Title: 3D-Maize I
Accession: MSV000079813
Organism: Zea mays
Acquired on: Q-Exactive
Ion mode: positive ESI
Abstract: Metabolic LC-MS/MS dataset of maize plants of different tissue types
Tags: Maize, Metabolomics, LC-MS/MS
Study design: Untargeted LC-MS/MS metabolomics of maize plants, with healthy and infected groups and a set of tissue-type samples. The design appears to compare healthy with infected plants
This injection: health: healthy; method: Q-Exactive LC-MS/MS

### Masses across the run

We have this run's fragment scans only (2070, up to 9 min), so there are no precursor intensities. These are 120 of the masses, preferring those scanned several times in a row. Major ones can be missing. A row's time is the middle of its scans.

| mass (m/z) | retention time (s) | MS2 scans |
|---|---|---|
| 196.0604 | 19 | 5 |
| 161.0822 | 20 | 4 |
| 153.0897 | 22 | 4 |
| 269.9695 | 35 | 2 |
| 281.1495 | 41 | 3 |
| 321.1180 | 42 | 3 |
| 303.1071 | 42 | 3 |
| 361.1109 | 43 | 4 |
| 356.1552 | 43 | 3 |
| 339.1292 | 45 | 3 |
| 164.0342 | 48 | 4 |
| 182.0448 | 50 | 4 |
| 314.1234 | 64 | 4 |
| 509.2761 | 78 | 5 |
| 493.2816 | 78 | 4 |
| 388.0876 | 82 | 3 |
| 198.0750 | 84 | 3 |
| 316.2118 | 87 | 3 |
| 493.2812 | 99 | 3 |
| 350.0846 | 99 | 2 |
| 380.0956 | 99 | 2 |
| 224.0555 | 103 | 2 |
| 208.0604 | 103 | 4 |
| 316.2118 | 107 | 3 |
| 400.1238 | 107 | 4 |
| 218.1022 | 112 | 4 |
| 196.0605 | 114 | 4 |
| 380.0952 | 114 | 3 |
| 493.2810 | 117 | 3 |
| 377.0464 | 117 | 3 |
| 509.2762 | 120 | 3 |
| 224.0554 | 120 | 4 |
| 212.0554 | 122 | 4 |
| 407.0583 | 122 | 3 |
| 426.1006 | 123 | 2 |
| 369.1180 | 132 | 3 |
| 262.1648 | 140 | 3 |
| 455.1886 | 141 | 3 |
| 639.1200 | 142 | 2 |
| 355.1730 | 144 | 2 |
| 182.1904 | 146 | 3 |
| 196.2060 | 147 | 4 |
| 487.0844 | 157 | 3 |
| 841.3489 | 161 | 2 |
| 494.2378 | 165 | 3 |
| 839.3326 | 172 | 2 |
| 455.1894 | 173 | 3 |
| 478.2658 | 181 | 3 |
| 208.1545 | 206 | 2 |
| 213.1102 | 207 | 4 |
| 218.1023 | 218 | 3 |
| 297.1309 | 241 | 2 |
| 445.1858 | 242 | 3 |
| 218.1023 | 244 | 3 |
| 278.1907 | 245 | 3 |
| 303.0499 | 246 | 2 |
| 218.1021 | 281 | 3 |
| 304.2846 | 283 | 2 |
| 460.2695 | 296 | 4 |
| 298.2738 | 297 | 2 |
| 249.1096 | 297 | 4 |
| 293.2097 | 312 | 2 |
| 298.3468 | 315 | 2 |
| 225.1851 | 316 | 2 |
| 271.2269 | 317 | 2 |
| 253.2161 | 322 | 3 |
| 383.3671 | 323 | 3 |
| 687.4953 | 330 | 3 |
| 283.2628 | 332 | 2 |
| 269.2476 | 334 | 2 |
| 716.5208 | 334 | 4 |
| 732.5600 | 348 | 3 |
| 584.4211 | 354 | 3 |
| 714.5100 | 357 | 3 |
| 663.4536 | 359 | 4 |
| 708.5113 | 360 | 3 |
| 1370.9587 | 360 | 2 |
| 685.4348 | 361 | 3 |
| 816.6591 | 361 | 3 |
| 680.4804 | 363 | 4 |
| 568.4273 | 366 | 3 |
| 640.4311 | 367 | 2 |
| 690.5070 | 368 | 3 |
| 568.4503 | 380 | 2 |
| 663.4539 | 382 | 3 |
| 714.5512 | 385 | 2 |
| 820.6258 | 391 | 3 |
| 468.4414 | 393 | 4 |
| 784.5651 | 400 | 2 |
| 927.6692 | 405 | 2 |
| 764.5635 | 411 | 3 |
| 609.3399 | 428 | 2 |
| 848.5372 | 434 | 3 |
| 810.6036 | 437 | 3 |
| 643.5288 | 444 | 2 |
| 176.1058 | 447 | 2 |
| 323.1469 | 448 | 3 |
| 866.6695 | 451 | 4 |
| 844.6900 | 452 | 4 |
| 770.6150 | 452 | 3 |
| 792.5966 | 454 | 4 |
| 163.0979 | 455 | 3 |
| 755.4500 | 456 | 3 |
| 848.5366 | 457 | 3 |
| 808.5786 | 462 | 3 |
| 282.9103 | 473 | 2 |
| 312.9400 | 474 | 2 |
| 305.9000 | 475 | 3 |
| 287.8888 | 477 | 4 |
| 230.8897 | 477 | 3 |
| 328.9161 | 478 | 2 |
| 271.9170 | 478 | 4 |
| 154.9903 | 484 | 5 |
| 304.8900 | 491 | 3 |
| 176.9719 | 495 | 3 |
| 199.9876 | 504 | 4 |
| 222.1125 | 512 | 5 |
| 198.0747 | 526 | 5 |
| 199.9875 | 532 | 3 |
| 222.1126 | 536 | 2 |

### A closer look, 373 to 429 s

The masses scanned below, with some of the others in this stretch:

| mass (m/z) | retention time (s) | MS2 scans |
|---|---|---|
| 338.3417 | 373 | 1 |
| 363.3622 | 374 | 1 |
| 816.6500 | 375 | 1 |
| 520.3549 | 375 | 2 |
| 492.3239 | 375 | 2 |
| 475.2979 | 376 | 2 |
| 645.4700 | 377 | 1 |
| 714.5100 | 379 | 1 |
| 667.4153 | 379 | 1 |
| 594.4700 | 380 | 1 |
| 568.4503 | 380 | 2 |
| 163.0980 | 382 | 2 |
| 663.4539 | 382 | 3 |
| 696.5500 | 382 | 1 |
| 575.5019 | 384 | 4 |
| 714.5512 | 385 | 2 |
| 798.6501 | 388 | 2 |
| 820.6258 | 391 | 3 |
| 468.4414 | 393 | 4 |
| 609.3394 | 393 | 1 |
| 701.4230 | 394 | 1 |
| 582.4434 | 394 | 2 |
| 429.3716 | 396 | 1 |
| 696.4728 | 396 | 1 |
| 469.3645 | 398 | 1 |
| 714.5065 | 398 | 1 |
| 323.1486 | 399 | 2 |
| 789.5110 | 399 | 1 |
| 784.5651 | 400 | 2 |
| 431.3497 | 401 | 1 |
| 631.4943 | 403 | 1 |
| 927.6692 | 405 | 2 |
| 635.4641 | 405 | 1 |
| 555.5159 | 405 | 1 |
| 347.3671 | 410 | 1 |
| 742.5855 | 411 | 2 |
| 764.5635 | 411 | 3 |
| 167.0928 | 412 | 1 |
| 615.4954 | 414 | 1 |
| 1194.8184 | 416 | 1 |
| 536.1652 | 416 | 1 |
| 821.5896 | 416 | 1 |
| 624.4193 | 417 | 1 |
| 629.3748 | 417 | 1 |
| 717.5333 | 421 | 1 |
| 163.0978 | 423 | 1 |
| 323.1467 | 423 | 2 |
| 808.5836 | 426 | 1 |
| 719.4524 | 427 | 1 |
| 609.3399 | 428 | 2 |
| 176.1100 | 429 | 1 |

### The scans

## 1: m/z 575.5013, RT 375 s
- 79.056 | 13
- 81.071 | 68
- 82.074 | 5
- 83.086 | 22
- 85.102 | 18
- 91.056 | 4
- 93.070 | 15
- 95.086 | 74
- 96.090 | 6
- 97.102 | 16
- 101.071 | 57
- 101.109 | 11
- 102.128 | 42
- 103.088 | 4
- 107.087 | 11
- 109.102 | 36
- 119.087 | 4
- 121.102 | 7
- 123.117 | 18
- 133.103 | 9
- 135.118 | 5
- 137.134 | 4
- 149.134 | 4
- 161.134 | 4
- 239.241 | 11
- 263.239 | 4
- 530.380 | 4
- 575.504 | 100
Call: Best ion formula, uncertain: C37H67O4+. This spectrum alone may not be enough to confirm it. (p = 0.66).
Fragment ions:
  81.071 = C6H9+
  83.086 = C6H11+
  85.102 = C6H13+
  93.070 = C7H9+
  95.086 = C7H11+
  97.102 = C7H13+
  109.102 = C8H13+
  121.102 = C9H13+
  123.117 = C9H15+
  135.118 = C10H15+
  137.134 = C10H17+
  161.134 = C12H17+
  575.504 = C37H67O4+ precursor

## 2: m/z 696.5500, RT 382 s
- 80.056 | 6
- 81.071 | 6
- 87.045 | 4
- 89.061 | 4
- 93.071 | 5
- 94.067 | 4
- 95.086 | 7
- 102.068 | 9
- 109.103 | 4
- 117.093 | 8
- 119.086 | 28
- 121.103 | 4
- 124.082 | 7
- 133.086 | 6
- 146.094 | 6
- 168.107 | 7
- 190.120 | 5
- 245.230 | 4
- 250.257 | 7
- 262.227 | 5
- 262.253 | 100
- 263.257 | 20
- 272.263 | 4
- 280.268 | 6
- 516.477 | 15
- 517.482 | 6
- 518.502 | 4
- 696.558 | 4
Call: By mass alone: 133.086 C6H13O3+, 119.086 C9H11+, 95.086 C7H11+.

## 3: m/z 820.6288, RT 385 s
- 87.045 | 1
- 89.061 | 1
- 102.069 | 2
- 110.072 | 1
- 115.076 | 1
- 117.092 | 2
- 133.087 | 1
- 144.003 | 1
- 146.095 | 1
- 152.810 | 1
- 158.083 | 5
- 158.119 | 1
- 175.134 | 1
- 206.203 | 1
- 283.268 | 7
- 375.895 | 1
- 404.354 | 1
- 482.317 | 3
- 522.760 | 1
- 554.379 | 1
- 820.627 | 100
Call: Composition C46H87NNaO9+; not identified further. This ion alone may not settle the call.

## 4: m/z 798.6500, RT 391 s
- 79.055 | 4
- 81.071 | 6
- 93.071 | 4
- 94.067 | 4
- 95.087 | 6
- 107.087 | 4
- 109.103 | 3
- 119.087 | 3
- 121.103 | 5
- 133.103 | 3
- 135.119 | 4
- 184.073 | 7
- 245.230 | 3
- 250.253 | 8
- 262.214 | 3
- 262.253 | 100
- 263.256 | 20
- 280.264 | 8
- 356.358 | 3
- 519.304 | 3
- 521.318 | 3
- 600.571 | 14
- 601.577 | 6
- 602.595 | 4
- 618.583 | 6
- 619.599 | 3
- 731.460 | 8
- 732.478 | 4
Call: Tentatively the lipid HexCer 40:2;O3 (C46H87NO9, [M+H]+). (p = 0.50).
Fragment ions:
  79.055 = C6H7+
  262.253 = C18H32N+
  280.264 = C18H34NO+
  618.583 = C40H76NO3+ loss of C6H12O6

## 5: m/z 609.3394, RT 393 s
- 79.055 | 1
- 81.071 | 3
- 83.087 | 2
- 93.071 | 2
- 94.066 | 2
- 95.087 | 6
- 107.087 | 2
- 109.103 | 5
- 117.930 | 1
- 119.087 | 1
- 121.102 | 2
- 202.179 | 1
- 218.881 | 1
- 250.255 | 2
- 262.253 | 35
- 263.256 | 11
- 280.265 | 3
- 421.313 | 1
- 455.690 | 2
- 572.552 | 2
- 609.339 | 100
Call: Best ion formula, uncertain: C34H50NaO8+. A better scan would help confirm this.

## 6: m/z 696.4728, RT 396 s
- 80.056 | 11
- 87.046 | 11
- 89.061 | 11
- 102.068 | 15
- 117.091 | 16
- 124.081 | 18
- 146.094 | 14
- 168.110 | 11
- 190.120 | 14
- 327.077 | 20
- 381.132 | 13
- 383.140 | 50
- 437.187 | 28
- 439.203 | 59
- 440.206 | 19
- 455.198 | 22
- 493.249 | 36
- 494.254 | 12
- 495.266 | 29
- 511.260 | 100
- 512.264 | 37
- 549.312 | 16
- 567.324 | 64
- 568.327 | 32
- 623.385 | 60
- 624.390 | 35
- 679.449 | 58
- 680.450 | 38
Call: Mass differences fit NH3 to 679.449. By mass alone: 117.091 C6H13O2+.

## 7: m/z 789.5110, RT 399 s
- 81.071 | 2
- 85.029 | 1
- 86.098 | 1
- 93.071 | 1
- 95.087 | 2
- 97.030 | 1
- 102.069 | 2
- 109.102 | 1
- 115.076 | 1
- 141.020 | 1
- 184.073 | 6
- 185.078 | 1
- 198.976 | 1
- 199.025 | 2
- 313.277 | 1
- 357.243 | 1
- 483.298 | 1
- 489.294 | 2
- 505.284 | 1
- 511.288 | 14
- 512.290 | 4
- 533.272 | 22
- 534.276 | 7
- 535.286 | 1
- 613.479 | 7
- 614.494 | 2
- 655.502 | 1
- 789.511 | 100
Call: Mass differences fit C6H8O6 to 613.479. By mass alone: 109.102 C8H13+.

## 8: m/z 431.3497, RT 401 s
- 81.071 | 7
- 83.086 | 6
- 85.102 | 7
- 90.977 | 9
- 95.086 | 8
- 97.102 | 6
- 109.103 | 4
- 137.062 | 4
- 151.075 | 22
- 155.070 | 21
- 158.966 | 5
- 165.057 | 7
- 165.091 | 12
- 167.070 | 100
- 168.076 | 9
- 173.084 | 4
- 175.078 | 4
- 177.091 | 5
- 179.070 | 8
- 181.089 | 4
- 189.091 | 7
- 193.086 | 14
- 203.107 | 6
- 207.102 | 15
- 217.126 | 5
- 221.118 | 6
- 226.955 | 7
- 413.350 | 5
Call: Ion C28H47O3+, likely [M+H]+ of C28H46O3; structure open. (p = 0.74).
Fragment ions:
  81.071 = C6H9+
  83.086 = C6H11+
  85.102 = C6H13+
  95.086 = C7H11+
  97.102 = C7H13+
  151.075 = C9H11O2+
  155.070 = C8H11O3+
  165.091 = C10H13O2+
  167.070 = C9H11O3+
  177.091 = C11H13O2+
  179.070 = C10H11O3+
  189.091 = C12H13O2+
  193.086 = C11H13O3+
  203.107 = C13H15O2+
  207.102 = C12H15O3+
  221.118 = C13H17O3+
Candidates for C28H46O3 [M+H]+, with the chance of each:
  CC(=CCC1=C(O)C(C)=C(C)C(=O)C1=O)CCCC(C)CCCC(C)CCCC(C)C 0.25
  CC1=C(C)C2=C(CCC(C)(CCCC(C)CCCC(C)CCCC(C)C)O2)C(=O)C1=O 0.19
  2-hexadecyl-2,7,8-trimethyl-3,4-dihydrochromene-5,6-dione, CCCCCCCCCCCCCCCCC1(C)CCC2=C(O1)C(C)=C(C)C(=O)C2=O 0.03
  something else 0.53

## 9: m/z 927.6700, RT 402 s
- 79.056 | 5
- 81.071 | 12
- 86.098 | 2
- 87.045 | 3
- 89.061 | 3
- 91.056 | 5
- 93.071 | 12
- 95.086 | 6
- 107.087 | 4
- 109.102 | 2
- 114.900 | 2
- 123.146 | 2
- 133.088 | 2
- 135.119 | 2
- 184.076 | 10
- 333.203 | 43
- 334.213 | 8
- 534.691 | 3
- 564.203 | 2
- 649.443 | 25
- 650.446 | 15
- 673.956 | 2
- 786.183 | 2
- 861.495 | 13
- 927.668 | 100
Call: Best ion formula, uncertain: C57H92NaO8+.

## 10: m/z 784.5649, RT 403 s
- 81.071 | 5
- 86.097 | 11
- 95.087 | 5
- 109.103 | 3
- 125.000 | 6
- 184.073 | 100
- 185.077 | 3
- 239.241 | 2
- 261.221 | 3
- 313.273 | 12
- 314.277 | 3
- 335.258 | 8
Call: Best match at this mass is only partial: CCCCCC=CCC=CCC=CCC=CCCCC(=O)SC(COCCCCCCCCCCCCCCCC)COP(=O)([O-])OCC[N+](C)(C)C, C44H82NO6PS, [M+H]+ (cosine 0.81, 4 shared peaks). By mass alone: 86.097 C5H12N+.

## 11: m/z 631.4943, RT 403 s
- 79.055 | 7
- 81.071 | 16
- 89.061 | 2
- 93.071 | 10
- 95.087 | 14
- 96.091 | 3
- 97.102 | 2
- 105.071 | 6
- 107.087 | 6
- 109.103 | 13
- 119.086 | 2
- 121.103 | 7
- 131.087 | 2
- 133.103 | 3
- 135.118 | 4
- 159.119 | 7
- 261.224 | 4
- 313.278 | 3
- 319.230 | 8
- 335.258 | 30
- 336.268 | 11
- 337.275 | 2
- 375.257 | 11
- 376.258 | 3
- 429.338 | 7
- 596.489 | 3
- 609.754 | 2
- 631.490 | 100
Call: By mass alone: 119.086 C9H11+, 97.102 C7H13+.

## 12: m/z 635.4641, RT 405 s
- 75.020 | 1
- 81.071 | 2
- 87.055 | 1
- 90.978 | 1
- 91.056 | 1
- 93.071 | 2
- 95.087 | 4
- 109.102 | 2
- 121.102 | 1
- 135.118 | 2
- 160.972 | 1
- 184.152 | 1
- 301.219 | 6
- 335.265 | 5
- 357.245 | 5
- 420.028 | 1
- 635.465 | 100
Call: Best ion formula, uncertain: C39H64NaO5+.

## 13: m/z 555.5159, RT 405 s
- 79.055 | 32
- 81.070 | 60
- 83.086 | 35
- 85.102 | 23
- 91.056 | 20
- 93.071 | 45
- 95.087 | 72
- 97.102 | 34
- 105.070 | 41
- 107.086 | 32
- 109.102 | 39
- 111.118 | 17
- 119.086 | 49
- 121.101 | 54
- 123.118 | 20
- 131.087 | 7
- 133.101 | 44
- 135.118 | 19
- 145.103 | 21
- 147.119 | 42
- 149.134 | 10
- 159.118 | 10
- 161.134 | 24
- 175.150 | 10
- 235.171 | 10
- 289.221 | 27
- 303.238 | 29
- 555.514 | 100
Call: By mass alone: 133.101 C10H13+, 121.101 C9H13+, 119.086 C9H11+, 111.118 C8H15+, 109.102 C8H13+, 107.086 C8H11+, 105.070 C8H9+, 97.102 C7H13+, 83.086 C6H11+, 81.070 C6H9+, 79.055 C6H7+.

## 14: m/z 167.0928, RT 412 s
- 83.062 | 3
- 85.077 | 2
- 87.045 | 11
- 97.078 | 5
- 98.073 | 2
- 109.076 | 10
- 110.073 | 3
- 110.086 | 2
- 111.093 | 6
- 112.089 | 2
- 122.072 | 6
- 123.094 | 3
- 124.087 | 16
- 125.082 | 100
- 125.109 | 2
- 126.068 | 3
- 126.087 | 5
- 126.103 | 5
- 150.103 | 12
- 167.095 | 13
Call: Best ion formula, uncertain: C7H11N4O+. This spectrum alone may not be enough to confirm it. (p = 0.82).
Fragment ions:
  109.076 = C6H9N2+ loss of CH2N2O
  122.072 = C6H8N3+ loss of CH3NO
  124.087 = C6H10N3+ loss of HNCO
  125.082 = C5H9N4+ loss of C2H2O
  167.095 = C7H11N4O+ precursor
Candidates for C7H10N4O [M+H]+, with the chance of each:
  CC(=O)Nc1nc(C)nc(C)n1 (in silico) 0.04
  CC(=O)Nc1nnc(C)c(C)n1 (in silico) 0.04
  N-[6-(methylamino)pyrimidin-4-yl]acetamide, CNc1cc(NC(C)=O)ncn1 0.03
  something else 0.89

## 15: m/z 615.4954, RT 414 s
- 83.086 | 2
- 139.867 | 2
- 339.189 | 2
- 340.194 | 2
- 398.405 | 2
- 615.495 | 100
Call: Best ion formula, uncertain: C37H68NaO5+. A better scan would help confirm this.

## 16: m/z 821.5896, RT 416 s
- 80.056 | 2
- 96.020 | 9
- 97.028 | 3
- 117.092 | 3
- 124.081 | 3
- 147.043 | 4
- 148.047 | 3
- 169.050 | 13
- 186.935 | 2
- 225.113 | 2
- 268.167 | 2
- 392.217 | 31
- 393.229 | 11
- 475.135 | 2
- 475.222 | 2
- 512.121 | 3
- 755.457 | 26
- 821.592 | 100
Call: By mass alone: 117.092 C6H13O2+, 96.020 C3H2N3O+.

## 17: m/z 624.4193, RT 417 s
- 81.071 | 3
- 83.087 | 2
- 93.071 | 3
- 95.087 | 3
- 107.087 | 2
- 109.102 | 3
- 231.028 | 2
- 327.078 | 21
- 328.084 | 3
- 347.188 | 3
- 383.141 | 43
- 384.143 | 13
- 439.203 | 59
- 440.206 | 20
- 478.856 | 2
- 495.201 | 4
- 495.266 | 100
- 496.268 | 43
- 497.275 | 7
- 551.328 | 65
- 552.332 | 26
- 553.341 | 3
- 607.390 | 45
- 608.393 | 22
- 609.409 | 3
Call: Best ion formula, uncertain: C38H59NO4P+. (p = 0.64).
Fragment ions:
  327.078 = C18H16O4P+
  383.141 = C22H24O4P+
  439.203 = C26H32O4P+ loss of C12H27N
  495.266 = C30H40O4P+ loss of C8H19N
  551.328 = C34H48O4P+ loss of C4H11N
Candidates for C38H55O4P [M+NH4]+, with the chance of each:
  CC(C)(C)c1ccc(OP(=O)(Oc2ccc(C(C)(C)C)cc2C(C)(C)C)Oc2ccc(C(C)(C)C)cc2C(C)(C)C)cc1 (in silico) 0.17
  something else 0.83

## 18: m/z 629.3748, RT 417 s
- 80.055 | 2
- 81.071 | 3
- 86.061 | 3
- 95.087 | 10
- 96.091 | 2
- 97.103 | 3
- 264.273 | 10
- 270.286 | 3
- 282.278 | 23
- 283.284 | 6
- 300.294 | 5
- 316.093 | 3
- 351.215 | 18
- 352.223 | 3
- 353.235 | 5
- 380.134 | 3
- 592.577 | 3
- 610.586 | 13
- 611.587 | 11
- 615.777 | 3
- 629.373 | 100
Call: Best ion formula, uncertain: C38H55NaO4P+. This ion alone may not settle the call.

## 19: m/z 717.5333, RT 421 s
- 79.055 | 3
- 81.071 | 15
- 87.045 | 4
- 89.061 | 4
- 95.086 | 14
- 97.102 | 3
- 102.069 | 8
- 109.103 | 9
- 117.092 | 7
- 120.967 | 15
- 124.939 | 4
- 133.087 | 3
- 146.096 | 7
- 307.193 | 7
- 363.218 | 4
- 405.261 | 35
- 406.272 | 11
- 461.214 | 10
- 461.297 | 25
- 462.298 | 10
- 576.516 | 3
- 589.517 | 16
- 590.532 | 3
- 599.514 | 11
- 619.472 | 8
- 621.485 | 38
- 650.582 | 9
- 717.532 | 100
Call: By mass alone: 133.087 C6H13O3+, 95.086 C7H11+, 81.071 C6H9+.

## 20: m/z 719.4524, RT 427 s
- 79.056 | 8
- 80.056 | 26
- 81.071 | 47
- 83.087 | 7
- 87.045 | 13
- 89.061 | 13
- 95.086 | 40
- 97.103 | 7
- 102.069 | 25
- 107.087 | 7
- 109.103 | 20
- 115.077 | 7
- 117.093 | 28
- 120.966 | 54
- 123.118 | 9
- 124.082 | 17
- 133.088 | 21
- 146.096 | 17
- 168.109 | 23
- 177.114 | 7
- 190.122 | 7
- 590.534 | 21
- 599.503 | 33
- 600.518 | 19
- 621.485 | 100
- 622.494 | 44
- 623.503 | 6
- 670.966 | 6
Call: By mass alone: 107.087 C8H11+, 95.086 C7H11+, 89.061 C4H9O2+, 81.071 C6H9+.

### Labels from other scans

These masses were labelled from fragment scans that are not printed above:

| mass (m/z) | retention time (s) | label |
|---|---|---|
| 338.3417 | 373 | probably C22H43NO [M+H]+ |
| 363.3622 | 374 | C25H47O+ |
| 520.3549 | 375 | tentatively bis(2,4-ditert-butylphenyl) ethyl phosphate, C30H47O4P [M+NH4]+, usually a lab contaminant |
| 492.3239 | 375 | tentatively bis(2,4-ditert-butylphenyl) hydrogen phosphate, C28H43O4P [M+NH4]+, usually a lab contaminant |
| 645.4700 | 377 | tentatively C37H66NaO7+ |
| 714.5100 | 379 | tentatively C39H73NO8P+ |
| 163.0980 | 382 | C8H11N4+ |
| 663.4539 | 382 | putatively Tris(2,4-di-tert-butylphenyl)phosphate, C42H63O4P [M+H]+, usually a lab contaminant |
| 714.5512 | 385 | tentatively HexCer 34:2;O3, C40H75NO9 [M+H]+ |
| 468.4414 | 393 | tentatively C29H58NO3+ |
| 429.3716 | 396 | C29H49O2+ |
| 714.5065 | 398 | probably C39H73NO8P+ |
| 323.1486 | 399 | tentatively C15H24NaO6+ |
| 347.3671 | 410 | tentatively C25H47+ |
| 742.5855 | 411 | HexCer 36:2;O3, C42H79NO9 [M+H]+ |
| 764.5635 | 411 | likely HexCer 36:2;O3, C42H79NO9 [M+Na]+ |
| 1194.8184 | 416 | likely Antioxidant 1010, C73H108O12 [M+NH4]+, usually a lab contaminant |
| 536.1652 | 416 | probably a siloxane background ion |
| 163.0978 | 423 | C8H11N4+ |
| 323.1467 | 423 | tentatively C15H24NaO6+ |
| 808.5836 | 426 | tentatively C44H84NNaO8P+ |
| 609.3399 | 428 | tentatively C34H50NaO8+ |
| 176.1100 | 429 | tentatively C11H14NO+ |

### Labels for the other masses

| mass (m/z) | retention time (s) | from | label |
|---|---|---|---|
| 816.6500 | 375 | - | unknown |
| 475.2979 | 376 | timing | probably [M+H]+ of the molecule that gives 492.3239 (C28H43O4P), usually a lab contaminant |
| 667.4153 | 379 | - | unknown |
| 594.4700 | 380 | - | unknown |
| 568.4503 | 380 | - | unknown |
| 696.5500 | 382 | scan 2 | unknown |
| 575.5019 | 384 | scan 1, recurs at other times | tentatively C37H67O4+ (perhaps background, or a peak's tail) |
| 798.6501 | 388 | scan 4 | tentatively HexCer 40:2;O3, C46H87NO9 [M+H]+ |
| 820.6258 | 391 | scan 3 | probably C46H87NNaO9+ |
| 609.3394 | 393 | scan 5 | tentatively C34H50NaO8+ |
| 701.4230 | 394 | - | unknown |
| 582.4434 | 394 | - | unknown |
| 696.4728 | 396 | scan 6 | unknown |
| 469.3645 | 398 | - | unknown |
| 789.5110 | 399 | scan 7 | unknown |
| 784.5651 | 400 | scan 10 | unknown |
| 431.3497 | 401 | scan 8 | probably C28H46O3 [M+H]+ |
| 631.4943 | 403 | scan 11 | unknown |
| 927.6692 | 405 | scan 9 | tentatively C57H92NaO8+ |
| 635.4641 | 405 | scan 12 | tentatively C39H64NaO5+ |
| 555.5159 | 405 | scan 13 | unknown |
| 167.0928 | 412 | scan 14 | tentatively C7H11N4O+ |
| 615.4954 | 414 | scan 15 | tentatively C37H68NaO5+ |
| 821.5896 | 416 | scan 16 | unknown |
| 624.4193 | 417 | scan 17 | tentatively C38H59NO4P+ |
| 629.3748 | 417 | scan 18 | tentatively C38H55NaO4P+ |
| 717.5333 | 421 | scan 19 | unknown |
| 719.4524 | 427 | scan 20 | unknown |

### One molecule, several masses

- At 375 s, 2 masses probably come from one molecule, tentatively bis(2,4-ditert-butylphenyl) hydrogen phosphate (C28H43O4P), usually a lab contaminant: 492.3239 [M+NH4]+ and 475.2979 [M+H]+.